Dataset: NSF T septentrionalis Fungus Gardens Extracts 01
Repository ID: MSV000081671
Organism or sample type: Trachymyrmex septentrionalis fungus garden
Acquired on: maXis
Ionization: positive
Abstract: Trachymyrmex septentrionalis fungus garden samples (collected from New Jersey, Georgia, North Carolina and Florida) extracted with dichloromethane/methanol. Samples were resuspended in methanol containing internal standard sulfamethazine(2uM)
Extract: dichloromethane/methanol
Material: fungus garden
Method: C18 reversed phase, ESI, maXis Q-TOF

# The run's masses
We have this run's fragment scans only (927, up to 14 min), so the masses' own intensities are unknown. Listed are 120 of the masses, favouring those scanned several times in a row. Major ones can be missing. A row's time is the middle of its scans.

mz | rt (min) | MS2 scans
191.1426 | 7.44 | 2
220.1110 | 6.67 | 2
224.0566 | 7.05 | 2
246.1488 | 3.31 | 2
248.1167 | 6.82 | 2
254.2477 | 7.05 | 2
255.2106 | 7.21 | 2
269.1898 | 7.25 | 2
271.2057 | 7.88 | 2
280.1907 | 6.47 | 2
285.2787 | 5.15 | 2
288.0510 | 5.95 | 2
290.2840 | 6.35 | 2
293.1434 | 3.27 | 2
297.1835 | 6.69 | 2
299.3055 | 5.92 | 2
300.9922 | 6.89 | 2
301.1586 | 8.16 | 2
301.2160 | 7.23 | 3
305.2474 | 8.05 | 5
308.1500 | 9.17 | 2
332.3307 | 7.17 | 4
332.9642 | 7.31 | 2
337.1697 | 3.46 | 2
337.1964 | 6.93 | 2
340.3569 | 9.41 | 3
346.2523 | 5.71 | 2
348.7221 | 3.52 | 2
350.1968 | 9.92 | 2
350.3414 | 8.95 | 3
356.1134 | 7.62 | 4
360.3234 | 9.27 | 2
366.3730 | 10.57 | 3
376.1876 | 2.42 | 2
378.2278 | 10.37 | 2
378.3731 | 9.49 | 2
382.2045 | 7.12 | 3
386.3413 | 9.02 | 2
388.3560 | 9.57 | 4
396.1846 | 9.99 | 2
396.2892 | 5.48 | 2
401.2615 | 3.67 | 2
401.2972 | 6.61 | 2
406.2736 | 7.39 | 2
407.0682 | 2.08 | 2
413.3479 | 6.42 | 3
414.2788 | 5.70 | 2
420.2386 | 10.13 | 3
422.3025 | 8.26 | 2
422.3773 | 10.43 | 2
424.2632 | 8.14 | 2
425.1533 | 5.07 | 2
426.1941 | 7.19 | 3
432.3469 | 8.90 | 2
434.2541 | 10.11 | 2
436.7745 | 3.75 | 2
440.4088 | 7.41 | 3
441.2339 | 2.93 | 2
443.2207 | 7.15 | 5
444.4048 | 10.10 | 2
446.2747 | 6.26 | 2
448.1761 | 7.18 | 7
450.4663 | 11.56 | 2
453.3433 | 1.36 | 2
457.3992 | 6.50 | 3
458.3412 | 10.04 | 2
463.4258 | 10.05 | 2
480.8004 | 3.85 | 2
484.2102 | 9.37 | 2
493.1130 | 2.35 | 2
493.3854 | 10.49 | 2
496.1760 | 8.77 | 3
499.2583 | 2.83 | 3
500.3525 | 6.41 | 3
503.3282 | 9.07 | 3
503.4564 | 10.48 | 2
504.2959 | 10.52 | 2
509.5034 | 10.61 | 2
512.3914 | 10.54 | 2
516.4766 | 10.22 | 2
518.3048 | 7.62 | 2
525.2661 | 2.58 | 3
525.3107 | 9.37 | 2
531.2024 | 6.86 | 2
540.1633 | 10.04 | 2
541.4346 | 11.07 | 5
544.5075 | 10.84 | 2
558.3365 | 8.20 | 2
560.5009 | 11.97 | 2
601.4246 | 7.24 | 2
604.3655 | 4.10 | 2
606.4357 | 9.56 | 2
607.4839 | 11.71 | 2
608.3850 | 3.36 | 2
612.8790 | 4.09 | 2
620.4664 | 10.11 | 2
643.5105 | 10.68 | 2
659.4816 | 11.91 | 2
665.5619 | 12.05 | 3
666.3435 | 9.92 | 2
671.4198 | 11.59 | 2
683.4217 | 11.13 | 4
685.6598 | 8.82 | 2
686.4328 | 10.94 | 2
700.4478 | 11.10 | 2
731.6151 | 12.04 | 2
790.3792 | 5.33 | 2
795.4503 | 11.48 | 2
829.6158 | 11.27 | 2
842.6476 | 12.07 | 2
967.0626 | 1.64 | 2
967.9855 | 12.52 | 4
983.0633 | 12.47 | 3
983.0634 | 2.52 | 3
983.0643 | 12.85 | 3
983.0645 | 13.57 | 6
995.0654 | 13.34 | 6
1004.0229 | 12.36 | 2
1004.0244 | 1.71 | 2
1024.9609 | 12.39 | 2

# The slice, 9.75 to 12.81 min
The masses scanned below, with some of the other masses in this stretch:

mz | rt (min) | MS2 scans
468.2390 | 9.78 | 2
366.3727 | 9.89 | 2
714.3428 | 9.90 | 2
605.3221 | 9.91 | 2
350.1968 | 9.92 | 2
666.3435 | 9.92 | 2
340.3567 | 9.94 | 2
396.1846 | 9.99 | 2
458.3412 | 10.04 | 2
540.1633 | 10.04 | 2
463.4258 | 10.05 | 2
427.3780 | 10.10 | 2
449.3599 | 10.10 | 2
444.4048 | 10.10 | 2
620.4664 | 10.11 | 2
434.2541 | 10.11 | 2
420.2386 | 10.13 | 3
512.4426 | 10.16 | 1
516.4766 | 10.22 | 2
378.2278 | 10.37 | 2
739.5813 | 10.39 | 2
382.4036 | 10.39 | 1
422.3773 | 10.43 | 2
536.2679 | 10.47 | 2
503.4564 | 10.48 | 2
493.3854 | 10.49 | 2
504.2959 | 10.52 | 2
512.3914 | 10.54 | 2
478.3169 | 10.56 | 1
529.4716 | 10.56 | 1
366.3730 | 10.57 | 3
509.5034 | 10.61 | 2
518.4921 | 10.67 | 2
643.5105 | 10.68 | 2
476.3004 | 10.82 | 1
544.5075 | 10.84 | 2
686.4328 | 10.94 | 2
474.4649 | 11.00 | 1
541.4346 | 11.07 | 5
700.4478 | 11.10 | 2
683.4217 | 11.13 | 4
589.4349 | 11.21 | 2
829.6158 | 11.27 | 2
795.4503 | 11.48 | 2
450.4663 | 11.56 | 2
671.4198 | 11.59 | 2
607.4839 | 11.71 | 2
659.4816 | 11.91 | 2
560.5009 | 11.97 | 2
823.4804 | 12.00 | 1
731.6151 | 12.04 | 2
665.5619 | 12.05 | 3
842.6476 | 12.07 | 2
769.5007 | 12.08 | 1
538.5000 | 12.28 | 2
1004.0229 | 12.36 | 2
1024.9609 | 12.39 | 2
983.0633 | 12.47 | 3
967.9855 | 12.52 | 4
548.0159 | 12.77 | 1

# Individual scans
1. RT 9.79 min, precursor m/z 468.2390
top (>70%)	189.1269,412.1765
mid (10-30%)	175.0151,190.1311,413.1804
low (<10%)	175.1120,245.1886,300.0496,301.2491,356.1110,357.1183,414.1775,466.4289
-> Best ion formula, uncertain: C27H34NO6+. A better scan would help confirm this. Estimated probability 0.55.
Peak assignments:
  m/z 175.1120 C12H15O+
  m/z 189.1269 C13H17O+
  m/z 245.1886 C17H25O+
  m/z 300.0496 C15H10NO6+
  m/z 356.1110 C19H18NO6+
  m/z 412.1765 C23H26NO6+ (C4H8 lost)

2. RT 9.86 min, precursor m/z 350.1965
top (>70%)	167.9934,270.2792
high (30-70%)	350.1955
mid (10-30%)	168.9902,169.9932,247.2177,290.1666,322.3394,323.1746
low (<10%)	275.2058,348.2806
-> Best ion formula, uncertain: C20H32NS2+. A better scan would help confirm this.

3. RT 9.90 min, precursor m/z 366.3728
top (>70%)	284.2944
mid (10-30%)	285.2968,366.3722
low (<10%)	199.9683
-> Tentatively N-cyclohexyloctadecanamide, CCCCCCCCCCCCCCCCCC(=O)NC1CCCCC1 or a related isomer (C24H47NO, [M+H]+). Estimated probability 0.66.
Peak assignments:
  m/z 284.2944 C18H38NO+ (C6H10 lost)
  m/z 366.3722 C24H48NO+ precursor

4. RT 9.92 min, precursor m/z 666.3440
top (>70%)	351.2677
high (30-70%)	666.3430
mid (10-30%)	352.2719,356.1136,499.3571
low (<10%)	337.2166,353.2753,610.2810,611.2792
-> Formula candidates: C29H52N3O14+, score 0.31.

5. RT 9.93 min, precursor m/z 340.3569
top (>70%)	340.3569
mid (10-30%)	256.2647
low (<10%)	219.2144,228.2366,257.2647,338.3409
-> The ion is C22H46NO+. A better scan would help confirm this.

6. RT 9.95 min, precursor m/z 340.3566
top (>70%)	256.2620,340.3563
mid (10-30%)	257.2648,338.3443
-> The ion is C22H46NO+. A better scan would help confirm this. Estimated probability 0.92.
Peak assignments:
  m/z 256.2620 C16H34NO+ (C6H12 lost)
  m/z 340.3563 C22H46NO+ precursor

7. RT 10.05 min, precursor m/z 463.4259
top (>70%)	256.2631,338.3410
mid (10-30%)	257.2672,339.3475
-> Best ion formula, uncertain: C29H55N2O2+. Estimated probability 0.85.
Structure candidates for C29H54N2O2 [M+H]+, most likely first:
  0.31 N-cyclohexyl-N-(cyclohexylcarbamoyl)hexadecanamide, CCCCCCCCCCCCCCCC(=O)N(C(=O)NC1CCCCC1)C1CCCCC1
  0.69 other
Peak assignments:
  m/z 256.2631 C16H34NO+
  m/z 338.3410 C22H44NO+

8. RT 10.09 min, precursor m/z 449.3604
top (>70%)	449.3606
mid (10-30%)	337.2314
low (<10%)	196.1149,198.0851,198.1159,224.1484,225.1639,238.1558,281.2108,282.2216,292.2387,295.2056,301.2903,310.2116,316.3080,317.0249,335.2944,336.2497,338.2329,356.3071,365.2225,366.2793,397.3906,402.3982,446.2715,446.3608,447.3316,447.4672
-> Best ion formula, uncertain: C26H50NaO4+. This ion alone may not settle the call.

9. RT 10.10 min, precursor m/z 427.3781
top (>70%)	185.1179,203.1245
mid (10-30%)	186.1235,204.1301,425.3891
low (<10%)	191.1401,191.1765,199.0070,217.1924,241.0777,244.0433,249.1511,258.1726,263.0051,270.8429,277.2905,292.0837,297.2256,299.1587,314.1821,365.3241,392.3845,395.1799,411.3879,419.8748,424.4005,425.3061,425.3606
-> Likely formula C26H50O4 ([M+H]+, ion C26H51O4+).

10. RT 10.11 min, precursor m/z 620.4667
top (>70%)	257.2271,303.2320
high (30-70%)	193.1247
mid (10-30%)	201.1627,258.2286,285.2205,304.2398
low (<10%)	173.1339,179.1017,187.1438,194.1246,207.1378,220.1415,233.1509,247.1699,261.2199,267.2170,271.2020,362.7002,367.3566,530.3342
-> Likely formula C40H58O4 ([M+NH4]+, ion C40H62NO4+). Estimated probability 0.73.
Peak assignments:
  m/z 201.1627 C15H21+
  m/z 207.1378 C13H19O2+
  m/z 247.1699 C16H23O2+
  m/z 257.2271 C19H29+
  m/z 285.2205 C20H29O+
  m/z 303.2320 C20H31O2+
  m/z 304.2398 C20H32O2+•
  m/z 367.3566 C24H47O2+

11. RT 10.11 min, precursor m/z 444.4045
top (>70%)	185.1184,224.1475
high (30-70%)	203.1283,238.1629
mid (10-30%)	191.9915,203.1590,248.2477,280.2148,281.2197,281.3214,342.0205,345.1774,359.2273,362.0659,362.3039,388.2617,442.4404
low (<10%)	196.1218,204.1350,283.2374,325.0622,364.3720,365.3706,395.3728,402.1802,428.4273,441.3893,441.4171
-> Elutes with scan 9, and together they fit one molecule, C26H50O4, as [M+H]+ there and [M+NH4]+ here. The ion is then C26H54NO4+.

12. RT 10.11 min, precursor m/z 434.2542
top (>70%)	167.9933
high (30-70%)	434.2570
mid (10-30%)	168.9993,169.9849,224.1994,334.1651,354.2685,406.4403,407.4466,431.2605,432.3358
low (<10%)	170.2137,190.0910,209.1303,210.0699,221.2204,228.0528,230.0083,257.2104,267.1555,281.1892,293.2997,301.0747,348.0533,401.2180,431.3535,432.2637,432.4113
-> Best ion formula, uncertain: C24H36NO6+. A better scan would help confirm this. Estimated probability 0.67.
Peak assignments:
  m/z 257.2104 C15H29O3+
  m/z 281.1892 C20H25O+
  m/z 334.1651 C18H24NO5+
  m/z 434.2570 C24H36NO6+ precursor

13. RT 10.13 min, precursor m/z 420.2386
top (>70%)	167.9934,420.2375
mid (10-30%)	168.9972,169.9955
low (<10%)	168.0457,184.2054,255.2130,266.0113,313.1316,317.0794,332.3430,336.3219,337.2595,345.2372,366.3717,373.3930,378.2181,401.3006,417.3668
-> Best ion formula, uncertain: C24H38NOS2+. A better scan would help confirm this. Estimated probability 0.69.
Structure candidates for C24H37NOS2 [M+H]+, most likely first:
  0.13 CCCCCCCCCCCCCCCCC(=O)Sc1nc2ccccc2s1 (in silico)
  0.87 other
Peak assignments:
  m/z 167.9934 C7H6NS2+
  m/z 255.2130 C16H31S+
  m/z 420.2375 C24H38NOS2+ precursor

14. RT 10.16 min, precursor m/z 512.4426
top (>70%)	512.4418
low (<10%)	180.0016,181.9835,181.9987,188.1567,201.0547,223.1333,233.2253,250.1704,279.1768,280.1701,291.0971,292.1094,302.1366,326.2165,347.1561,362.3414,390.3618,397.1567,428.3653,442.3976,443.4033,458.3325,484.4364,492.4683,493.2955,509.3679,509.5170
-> Best ion formula, uncertain: C32H59NNaO2+. This ion alone may not settle the call.

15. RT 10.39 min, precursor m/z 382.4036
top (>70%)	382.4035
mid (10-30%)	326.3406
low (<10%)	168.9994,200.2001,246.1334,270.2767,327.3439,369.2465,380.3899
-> Likely formula C25H51NO ([M+H]+, ion C25H52NO+). Estimated probability 0.94.
Peak assignments:
  m/z 200.2001 C12H26NO+
  m/z 326.3406 C21H44NO+ (C4H8 lost)
  m/z 382.4035 C25H52NO+ precursor

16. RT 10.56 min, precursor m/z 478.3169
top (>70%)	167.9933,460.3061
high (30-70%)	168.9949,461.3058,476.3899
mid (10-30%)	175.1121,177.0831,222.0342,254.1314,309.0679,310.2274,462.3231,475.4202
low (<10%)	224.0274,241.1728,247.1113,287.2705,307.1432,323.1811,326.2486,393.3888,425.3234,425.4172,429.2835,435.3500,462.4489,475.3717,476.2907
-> Best ion formula, uncertain: C27H44NO6+. Estimated probability 0.57.
Structure candidates for C27H43NO6 [M+H]+, most likely first:
  0.20 Pingbeimine C, CC1CCC2N(C1)CC1C(C(O)CC3(O)C1CC1C3C(O)C(=O)C3CC(O)CCC31C)C2(C)O
  0.80 other
Peak assignments:
  m/z 175.1121 C12H15O+
  m/z 247.1113 C18H15O+
  m/z 310.2274 C22H30O+•
  m/z 326.2486 C22H32NO+
  m/z 460.3061 C27H42NO5+ (H2O lost)

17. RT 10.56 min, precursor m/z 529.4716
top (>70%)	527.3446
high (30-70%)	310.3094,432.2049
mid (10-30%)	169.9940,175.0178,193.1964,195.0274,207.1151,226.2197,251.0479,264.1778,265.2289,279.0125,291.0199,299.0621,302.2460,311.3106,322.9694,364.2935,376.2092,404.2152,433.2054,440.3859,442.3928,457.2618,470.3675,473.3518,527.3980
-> Best ion formula, uncertain: C34H61N2O2+. This ion alone may not settle the call. Some main peaks are unassigned, so the spectrum may be mixed.

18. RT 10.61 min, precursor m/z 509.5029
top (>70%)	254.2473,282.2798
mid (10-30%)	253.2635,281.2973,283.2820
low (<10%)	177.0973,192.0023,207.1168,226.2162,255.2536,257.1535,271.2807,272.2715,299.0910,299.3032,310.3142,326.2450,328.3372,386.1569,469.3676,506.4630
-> Likely formula C32H64N2O2 ([M+H]+, ion C32H65N2O2+). Estimated probability 0.92. Likely class: Fatty Acyls.
Structure candidates for C32H64N2O2 [M+H]+, most likely first:
  0.50 N-[2-(tetradecanoylamino)ethyl]hexadecanamide, CCCCCCCCCCCCCCCC(=O)NCCNC(=O)CCCCCCCCCCCCC
  0.50 other
Peak assignments:
  m/z 226.2162 C14H28NO+
  m/z 253.2635 C16H33N2+
  m/z 254.2473 C16H32NO+
  m/z 282.2798 C18H36NO+

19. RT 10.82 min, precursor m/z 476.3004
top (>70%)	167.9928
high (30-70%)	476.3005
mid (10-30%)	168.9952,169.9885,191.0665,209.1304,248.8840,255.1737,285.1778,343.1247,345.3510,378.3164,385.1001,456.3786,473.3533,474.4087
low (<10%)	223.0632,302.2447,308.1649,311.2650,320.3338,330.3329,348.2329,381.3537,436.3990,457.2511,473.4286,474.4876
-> Best ion formula, uncertain: C27H42NO6+.

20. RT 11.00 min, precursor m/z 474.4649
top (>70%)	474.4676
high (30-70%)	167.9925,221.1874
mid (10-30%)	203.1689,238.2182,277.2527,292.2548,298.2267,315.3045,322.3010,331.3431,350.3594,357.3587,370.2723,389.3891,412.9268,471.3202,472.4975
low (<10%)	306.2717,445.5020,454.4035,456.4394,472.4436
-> Best ion formula, uncertain: C32H60NO+. A better scan would help confirm this. Some main peaks are unassigned, so the spectrum may be mixed.

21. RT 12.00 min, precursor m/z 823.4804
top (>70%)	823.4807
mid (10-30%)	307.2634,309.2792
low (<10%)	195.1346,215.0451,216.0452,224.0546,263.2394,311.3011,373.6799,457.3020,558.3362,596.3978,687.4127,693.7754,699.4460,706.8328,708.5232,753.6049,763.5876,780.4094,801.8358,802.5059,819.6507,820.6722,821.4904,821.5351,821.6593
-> Best ion formula, uncertain: C42H72NaO14+.

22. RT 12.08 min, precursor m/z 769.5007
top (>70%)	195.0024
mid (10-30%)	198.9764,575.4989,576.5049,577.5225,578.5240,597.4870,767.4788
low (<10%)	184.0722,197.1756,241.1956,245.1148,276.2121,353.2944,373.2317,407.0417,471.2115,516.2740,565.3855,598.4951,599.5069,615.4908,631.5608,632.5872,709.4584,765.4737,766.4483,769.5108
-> Likely formula C40H75O10P ([M+Na]+, ion C40H75NaO10P+). Estimated probability 0.94. Likely class: Glycerophospholipids.
Peak assignments:
  m/z 195.0024 C3H9NaO6P+
  m/z 198.9764 C5H5NaO5P+
  m/z 575.4989 C35H68NaO4+

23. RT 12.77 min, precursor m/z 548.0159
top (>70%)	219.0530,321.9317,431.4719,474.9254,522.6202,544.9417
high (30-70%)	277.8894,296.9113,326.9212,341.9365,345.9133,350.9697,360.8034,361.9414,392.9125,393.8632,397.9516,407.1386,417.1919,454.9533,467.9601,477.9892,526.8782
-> Reads as inorganic or metal-containing ion. Estimated probability 0.65.

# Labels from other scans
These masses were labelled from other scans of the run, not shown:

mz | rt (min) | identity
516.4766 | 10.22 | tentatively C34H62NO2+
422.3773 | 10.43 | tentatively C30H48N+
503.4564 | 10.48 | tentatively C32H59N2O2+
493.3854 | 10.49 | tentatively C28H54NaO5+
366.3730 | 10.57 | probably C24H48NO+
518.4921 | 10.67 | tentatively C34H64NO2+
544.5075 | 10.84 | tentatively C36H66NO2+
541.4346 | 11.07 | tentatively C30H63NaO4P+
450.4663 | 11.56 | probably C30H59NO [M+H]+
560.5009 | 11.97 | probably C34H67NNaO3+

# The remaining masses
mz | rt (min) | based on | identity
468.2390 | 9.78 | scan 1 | tentatively C27H34NO6+
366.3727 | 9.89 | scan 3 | tentatively N-cyclohexyloctadecanamide or an isomer, C24H47NO [M+H]+, usually a lab contaminant
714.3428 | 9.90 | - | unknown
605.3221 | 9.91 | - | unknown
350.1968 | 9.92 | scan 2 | tentatively C20H32NS2+
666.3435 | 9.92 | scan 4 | unknown
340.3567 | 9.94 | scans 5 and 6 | probably C22H46NO+
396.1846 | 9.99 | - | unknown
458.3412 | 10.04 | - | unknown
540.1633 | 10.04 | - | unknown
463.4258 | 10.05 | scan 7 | tentatively C29H55N2O2+
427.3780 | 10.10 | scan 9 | probably C26H50O4 [M+H]+
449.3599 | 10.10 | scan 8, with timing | probably [M+Na]+ of the molecule that gives 427.3780 (C26H50O4)
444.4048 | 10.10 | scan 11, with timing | probably [M+NH4]+ of the molecule that gives 427.3780 (C26H50O4)
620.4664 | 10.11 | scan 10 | probably C40H58O4 [M+NH4]+
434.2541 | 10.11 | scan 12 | tentatively C24H36NO6+
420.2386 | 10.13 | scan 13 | tentatively C24H38NOS2+
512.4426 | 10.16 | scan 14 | tentatively C32H59NNaO2+
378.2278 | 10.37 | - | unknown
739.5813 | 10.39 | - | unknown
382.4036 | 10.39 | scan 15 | probably C25H51NO [M+H]+
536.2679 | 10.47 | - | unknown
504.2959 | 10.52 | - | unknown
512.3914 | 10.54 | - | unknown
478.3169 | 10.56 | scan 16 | tentatively C27H44NO6+
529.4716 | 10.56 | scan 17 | tentatively C34H61N2O2+ (the spectrum may be mixed)
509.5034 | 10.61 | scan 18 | probably C32H64N2O2 [M+H]+
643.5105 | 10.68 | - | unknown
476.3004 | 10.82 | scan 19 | tentatively C27H42NO6+
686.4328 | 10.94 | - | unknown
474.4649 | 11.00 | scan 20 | tentatively C32H60NO+ (the spectrum may be mixed)
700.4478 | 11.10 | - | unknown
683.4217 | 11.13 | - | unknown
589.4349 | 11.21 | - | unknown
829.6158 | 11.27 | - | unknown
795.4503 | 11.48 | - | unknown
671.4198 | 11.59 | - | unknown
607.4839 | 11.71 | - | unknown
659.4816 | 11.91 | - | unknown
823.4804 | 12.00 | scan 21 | tentatively C42H72NaO14+
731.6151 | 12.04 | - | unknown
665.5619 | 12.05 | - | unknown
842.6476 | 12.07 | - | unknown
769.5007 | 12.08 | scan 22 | probably C40H75O10P [M+Na]+
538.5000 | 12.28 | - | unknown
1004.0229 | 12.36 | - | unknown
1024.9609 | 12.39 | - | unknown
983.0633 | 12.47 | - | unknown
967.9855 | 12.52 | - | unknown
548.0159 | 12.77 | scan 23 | probably an inorganic or metal-containing ion

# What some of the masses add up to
- At 10.10 min, 3 masses probably come from one molecule, C26H50O4: 427.3780 [M+H]+, 449.3599 [M+Na]+ and 444.4048 [M+NH4]+.